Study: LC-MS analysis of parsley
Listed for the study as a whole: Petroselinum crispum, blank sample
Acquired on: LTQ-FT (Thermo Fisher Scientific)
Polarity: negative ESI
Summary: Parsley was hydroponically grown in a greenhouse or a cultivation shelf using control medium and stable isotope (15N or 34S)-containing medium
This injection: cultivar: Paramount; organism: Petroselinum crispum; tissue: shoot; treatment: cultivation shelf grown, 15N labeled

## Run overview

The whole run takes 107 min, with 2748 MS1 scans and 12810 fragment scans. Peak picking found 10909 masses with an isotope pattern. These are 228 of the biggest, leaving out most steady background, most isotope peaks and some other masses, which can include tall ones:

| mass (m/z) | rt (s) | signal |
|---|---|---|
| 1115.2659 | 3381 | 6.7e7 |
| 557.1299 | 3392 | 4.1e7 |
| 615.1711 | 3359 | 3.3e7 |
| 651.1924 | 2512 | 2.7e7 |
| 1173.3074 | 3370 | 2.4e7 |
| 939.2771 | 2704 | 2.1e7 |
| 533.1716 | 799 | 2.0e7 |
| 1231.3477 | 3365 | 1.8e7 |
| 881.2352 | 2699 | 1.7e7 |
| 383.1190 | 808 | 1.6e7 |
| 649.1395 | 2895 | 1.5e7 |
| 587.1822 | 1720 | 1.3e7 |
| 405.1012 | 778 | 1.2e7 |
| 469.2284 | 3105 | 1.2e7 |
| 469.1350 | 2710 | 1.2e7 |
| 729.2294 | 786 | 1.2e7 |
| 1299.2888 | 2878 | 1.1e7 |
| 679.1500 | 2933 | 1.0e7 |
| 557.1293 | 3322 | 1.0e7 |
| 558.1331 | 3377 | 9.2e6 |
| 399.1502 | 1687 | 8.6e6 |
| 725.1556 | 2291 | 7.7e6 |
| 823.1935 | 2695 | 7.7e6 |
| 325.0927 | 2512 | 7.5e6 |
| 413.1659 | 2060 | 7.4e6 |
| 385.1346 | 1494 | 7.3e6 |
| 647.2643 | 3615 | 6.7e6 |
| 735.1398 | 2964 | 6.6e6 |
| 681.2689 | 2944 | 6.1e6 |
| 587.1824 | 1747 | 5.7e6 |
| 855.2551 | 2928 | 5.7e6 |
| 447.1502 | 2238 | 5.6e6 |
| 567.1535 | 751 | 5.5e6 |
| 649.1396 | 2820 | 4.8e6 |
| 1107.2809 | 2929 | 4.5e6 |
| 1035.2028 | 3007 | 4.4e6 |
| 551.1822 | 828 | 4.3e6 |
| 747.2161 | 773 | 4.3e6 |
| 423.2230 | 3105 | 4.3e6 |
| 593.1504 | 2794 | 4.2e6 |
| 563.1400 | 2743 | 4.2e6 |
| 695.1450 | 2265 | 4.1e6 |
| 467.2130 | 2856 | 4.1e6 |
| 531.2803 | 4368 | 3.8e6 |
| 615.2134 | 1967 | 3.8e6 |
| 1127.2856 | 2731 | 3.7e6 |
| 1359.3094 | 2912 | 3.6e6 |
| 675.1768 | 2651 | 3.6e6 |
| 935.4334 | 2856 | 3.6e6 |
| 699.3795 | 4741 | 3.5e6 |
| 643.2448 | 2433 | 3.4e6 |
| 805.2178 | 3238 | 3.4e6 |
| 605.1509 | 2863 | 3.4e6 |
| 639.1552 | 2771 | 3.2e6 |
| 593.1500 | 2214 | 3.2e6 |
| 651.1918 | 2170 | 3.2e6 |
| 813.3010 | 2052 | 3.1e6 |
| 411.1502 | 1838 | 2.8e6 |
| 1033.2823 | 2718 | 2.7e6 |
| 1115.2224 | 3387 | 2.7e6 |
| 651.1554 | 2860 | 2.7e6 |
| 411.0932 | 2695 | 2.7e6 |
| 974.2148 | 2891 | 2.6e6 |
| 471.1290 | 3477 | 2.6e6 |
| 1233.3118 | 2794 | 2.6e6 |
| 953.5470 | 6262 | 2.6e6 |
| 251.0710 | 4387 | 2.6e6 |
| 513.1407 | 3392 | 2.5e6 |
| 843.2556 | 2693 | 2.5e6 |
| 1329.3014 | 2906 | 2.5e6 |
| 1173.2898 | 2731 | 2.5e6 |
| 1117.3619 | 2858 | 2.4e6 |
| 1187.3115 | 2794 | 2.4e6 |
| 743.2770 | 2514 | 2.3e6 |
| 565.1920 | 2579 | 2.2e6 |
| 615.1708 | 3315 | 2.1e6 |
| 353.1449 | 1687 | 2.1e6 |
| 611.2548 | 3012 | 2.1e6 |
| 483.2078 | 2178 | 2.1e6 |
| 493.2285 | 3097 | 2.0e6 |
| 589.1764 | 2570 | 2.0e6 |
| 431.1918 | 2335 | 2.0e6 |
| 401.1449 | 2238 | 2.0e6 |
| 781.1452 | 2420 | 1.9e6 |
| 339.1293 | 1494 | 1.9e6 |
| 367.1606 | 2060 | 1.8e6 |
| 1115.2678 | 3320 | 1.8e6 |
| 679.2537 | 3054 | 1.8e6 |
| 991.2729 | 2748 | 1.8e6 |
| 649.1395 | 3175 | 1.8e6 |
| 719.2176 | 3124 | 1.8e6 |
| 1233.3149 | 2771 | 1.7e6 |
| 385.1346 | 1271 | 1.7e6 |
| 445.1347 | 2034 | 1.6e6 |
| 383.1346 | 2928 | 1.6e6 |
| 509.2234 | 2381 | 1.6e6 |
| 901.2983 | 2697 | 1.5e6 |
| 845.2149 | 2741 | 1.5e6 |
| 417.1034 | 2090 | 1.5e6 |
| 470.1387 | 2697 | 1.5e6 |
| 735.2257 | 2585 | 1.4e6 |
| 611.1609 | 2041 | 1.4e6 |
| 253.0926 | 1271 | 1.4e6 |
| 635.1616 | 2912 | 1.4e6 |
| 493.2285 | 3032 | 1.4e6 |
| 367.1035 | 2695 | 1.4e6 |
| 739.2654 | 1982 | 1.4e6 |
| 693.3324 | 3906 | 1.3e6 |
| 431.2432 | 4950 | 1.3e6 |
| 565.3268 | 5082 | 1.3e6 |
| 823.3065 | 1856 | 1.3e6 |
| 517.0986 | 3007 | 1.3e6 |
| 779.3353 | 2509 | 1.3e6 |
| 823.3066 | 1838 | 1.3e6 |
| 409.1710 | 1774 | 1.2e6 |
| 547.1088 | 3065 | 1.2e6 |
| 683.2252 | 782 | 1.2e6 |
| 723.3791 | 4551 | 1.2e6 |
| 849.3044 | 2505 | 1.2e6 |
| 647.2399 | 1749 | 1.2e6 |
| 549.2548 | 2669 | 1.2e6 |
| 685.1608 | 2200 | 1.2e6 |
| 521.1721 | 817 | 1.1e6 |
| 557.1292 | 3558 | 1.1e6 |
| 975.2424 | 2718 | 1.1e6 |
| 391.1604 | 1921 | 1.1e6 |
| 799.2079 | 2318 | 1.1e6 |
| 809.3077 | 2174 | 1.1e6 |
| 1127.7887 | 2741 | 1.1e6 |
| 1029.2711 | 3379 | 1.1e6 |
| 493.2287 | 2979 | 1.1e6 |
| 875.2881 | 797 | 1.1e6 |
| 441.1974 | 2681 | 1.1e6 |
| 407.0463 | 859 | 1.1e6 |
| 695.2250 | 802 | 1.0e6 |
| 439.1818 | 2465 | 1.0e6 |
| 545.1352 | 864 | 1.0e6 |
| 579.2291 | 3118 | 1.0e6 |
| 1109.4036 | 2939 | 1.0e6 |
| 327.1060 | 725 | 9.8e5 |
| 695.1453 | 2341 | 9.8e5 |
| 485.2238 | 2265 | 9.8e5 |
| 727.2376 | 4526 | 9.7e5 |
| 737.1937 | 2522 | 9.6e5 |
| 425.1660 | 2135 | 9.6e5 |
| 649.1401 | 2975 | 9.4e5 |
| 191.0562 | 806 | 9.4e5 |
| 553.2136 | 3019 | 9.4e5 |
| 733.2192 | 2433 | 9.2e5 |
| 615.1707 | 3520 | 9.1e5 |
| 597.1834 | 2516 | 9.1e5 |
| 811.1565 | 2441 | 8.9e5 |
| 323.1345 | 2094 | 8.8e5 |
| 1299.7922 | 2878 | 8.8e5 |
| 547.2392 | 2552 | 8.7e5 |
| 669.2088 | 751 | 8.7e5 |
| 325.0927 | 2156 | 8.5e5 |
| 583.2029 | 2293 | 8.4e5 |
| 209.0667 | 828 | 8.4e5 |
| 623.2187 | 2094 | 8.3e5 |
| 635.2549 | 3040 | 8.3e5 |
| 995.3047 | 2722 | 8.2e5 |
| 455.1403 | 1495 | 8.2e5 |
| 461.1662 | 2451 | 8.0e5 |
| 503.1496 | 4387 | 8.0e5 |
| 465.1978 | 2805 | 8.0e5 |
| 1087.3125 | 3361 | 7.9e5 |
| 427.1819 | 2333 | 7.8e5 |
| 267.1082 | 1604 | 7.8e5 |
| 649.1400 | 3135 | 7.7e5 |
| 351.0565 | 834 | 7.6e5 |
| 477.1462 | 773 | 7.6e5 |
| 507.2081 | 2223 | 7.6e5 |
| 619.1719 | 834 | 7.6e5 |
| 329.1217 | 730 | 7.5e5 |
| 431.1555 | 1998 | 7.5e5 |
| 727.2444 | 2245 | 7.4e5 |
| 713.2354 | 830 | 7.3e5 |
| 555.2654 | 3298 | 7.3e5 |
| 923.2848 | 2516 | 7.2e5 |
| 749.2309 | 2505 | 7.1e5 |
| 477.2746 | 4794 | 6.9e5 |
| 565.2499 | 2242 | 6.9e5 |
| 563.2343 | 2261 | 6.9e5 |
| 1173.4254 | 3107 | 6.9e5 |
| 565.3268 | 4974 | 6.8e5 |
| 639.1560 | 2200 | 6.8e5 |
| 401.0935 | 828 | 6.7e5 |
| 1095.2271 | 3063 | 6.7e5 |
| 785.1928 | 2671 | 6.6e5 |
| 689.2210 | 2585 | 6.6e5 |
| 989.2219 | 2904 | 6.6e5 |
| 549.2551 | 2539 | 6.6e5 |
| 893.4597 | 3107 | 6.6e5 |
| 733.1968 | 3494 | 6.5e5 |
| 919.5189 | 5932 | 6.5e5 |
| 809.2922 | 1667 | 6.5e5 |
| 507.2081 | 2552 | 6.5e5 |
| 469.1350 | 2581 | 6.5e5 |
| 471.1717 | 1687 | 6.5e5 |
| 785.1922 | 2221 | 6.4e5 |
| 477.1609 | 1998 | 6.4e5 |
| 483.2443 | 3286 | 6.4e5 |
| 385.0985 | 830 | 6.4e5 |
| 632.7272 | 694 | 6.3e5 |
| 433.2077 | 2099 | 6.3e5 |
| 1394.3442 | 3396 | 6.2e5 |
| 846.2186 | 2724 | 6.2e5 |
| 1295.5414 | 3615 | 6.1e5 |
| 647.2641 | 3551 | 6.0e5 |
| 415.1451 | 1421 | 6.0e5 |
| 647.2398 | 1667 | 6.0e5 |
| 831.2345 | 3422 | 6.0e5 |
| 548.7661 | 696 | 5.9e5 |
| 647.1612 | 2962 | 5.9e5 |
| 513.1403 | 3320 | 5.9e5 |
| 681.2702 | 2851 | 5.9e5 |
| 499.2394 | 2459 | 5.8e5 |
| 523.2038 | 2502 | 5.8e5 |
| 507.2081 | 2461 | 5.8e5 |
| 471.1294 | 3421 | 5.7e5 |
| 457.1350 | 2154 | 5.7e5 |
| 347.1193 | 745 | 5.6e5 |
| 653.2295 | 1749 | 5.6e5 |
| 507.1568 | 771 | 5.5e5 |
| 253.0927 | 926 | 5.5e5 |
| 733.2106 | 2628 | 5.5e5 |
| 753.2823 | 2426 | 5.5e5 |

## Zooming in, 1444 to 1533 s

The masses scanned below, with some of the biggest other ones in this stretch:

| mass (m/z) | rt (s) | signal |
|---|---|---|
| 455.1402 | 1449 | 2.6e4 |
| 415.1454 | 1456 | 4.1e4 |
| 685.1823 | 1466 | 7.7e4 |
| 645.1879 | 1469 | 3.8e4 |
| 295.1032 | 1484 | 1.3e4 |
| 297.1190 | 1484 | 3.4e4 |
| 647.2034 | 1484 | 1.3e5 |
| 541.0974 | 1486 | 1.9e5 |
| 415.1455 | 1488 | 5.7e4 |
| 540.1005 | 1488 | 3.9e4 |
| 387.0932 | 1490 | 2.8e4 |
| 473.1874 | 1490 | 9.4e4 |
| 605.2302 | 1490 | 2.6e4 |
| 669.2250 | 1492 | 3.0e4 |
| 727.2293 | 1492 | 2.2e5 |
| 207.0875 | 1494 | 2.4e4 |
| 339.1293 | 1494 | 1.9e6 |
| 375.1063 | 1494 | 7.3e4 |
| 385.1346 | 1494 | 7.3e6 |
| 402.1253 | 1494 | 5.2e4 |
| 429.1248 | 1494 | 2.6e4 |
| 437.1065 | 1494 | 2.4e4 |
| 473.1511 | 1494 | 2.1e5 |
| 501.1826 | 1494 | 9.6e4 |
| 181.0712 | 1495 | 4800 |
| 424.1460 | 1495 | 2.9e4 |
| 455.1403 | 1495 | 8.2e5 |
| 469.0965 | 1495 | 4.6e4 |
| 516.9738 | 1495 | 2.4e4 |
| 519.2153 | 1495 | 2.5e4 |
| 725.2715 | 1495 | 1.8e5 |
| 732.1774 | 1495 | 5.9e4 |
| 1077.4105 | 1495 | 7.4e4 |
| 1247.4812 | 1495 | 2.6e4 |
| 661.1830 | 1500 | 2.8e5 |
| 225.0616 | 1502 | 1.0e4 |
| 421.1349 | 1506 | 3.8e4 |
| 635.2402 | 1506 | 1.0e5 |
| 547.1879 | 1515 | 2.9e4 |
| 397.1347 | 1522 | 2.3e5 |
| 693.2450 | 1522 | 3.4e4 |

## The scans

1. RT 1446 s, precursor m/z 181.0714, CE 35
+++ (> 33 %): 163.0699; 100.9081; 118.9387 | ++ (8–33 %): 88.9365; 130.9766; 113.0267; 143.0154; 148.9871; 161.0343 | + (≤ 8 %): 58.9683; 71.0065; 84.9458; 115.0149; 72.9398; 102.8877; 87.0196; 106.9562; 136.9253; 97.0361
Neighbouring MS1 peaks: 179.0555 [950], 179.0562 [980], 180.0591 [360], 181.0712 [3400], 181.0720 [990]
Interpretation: Tentative composition C6H13O6-. This scan alone may not settle the call. Much of the strong signal is not assigned to this ion.

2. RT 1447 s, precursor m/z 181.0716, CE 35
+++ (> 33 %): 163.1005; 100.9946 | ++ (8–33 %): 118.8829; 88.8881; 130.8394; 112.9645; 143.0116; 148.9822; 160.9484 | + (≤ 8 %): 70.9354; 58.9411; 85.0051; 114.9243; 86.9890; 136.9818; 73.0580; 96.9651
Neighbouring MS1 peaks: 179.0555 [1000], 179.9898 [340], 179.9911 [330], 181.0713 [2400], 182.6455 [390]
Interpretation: Tentative composition C6H13O6-. Much of the strong signal is not assigned to this ion.

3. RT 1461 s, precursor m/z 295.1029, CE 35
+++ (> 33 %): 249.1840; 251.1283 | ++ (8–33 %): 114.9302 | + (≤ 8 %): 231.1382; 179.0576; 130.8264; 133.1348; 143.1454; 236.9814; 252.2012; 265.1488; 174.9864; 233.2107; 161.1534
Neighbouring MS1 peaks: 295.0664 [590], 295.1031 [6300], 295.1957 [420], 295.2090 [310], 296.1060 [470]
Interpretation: Tentative composition C11H19O9-. This ion alone may not settle the call. Much of the strong signal is not assigned to this ion.

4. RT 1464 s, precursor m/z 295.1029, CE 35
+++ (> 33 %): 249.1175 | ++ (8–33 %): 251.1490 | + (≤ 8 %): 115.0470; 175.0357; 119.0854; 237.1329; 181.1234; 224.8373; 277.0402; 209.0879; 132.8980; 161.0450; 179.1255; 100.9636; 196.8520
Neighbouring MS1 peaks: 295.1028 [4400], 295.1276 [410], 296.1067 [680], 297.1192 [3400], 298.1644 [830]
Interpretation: Tentative composition C11H19O9-. This ion alone may not settle the call. Much of the strong signal is not assigned to this ion.

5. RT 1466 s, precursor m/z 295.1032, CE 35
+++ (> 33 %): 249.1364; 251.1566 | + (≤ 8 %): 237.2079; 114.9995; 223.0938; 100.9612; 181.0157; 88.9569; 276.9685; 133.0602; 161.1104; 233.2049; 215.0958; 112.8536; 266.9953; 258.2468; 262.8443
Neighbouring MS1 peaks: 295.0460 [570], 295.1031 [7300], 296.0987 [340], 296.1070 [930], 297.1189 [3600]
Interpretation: Tentative composition C11H19O9-. This ion alone may not settle the call. Much of the strong signal is not assigned to this ion.

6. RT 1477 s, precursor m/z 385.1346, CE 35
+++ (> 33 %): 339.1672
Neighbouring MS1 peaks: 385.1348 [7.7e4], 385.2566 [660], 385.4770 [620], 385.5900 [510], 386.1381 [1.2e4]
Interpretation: Tentative composition C14H25O12-. This ion alone may not settle the call. Much of the strong signal is not assigned to this ion.

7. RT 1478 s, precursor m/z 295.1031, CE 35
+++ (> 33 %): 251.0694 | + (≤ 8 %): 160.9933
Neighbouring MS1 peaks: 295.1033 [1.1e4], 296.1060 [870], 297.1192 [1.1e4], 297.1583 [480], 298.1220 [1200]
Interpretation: Tentative composition C11H19O9-. This ion alone may not settle the call. Much of the strong signal is not assigned to this ion.

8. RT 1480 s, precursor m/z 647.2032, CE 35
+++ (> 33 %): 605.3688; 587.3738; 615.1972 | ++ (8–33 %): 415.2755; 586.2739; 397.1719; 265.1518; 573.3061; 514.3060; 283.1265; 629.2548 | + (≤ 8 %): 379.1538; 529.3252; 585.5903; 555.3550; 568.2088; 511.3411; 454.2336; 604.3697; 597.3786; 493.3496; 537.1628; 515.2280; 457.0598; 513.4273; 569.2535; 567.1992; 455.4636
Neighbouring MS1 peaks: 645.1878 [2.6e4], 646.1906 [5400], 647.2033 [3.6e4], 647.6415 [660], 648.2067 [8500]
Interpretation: Tentative composition C24H39O20-. This scan alone may not settle the call. Much of the strong signal is not assigned to this ion.

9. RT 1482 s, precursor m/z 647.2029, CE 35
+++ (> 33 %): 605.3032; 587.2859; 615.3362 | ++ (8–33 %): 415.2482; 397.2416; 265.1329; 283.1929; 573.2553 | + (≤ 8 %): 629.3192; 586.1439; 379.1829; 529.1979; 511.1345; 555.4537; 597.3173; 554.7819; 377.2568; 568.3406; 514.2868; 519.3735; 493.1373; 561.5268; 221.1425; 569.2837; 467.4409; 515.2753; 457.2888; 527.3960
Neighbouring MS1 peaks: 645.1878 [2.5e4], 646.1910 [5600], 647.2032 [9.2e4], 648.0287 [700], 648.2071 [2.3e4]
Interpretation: Tentative composition C24H39O20-. This scan alone may not settle the call. Much of the strong signal is not assigned to this ion.

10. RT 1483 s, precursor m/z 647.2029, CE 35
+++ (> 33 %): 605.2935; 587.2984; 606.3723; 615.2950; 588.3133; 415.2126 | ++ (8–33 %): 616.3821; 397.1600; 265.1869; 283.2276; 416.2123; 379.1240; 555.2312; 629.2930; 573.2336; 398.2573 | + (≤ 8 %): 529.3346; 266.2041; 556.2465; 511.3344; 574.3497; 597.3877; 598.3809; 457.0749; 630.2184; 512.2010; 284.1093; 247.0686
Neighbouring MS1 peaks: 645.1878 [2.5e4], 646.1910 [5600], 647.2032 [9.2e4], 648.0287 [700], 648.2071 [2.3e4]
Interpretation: Tentative composition C24H39O20-. This scan alone may not settle the call. Much of the strong signal is not assigned to this ion.

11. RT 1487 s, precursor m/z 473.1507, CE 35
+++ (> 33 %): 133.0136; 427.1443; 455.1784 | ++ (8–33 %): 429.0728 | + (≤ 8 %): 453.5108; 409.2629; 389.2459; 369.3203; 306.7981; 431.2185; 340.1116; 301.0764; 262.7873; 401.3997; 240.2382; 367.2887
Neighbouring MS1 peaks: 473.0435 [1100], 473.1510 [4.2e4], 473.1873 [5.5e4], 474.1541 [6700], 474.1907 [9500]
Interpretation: Tentative composition C17H29O15-. Estimated probability 0.53. The spectrum may be mixed.
Peaks:
- 427.1443: C16H27O13- (CH2O2 lost)
- 133.0136: C4H5O5-

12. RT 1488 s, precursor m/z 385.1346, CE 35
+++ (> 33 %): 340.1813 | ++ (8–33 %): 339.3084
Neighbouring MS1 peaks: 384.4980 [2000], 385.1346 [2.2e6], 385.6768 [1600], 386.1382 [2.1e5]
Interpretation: Tentative composition C14H25O12-. This ion alone may not settle the call. Much of the strong signal is not assigned to this ion.

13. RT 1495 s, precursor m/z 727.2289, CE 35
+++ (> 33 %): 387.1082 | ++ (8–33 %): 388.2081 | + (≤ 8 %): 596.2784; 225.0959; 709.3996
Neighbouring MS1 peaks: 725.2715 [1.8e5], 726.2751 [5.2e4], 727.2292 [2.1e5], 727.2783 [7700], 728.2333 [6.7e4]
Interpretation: Ranked ion formulas (unconfirmed): C33H45O14P2-, score 0.52. If right, neutral C33H46O14P2, [M-H]-. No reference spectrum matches.

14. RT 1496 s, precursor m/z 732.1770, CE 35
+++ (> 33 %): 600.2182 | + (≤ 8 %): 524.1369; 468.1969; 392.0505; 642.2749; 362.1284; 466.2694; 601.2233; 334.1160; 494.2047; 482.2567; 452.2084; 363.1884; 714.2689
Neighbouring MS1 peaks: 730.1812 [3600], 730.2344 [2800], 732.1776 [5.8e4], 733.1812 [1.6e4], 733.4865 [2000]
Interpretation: Ranked ion formulas (unconfirmed): C25H40N3O18P2-, score 0.34. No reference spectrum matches.

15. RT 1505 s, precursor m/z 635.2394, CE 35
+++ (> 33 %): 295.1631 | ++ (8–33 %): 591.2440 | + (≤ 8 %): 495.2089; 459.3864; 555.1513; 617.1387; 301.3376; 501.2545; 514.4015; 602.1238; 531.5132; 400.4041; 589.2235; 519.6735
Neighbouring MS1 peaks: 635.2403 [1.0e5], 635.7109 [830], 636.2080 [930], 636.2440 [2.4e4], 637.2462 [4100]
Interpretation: Ranked ion formulas (unconfirmed): C37H35N2O8-, score 0.24. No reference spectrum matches.

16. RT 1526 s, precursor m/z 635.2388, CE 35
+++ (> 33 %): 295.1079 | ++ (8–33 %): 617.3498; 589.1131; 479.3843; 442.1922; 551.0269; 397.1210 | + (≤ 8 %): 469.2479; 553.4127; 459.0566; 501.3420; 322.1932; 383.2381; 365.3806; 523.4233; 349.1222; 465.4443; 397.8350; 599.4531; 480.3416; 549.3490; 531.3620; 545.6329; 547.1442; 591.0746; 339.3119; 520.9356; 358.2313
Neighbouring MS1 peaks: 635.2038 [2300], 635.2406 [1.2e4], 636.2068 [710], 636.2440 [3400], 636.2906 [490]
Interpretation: Ranked ion formulas (unconfirmed): C37H35N2O8-, score 0.14. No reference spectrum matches.

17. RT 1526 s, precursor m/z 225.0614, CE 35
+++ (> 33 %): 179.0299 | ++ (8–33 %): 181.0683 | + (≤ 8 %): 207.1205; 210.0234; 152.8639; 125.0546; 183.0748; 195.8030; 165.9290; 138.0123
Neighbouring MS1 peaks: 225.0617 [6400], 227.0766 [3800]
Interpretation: Tentative composition C7H13O8-. This scan alone may not settle the call. Much of the strong signal is not assigned to this ion.

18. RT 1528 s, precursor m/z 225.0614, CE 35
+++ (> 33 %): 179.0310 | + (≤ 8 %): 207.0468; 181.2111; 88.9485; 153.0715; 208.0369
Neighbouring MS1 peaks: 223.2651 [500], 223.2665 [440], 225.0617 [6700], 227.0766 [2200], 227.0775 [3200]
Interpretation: Tentative composition C7H13O8-. This scan alone may not settle the call. Much of the strong signal is not assigned to this ion.

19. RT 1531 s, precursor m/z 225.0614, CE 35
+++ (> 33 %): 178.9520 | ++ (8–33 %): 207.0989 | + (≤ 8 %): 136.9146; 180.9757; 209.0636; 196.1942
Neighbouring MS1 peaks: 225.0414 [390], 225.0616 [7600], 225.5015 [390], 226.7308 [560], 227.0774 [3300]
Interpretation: Tentative composition C7H13O8-. This scan alone may not settle the call. Much of the strong signal is not assigned to this ion.

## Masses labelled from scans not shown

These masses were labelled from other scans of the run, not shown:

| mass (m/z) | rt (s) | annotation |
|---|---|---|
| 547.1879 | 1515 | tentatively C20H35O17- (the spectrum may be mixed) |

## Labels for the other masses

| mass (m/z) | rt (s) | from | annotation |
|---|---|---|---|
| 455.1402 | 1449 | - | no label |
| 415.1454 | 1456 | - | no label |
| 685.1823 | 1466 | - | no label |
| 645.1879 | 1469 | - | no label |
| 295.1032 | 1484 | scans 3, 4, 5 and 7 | tentatively C11H19O9- (the spectrum may be mixed) |
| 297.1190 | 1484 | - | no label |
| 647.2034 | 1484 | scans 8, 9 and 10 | tentatively C24H39O20- (the spectrum may be mixed) |
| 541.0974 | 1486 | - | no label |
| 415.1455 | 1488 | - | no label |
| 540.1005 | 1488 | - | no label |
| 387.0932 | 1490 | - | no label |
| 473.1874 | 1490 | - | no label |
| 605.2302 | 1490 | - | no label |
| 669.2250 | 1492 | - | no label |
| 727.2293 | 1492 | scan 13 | no label |
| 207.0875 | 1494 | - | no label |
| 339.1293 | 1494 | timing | probably [M-H]- of the molecule that gives 385.1346 (tentatively C13H24O10) |
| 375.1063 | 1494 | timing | probably [M+Cl]- of the molecule that gives 385.1346 (tentatively C13H24O10) |
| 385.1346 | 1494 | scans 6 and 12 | tentatively C14H25O12- (the spectrum may be mixed), which with 339.1293, 375.1063 and 402.1253 fits [M+HCOO]- of C13H24O10 |
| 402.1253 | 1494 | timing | probably [M+NO3]- of the molecule that gives 385.1346 (tentatively C13H24O10) |
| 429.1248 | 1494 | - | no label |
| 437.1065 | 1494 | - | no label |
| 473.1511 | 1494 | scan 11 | tentatively C17H29O15- (the spectrum may be mixed) |
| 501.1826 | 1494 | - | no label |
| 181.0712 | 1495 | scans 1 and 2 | tentatively C6H13O6- (the spectrum may be mixed) |
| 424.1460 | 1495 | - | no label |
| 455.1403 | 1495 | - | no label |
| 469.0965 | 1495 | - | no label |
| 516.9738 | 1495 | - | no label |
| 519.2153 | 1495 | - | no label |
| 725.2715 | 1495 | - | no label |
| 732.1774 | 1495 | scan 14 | no label |
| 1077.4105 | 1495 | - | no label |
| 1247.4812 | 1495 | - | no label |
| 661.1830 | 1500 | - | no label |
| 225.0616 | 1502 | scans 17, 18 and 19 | tentatively C7H13O8- (the spectrum may be mixed) |
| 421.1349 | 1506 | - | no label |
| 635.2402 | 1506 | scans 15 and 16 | no label |
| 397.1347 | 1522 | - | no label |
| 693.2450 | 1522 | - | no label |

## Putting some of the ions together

- At 1494 s, 4 masses probably come from one molecule, C13H24O10: 385.1346 [M+HCOO]-, 339.1293 [M-H]-, 375.1063 [M+Cl]- and 402.1253 [M+NO3]-.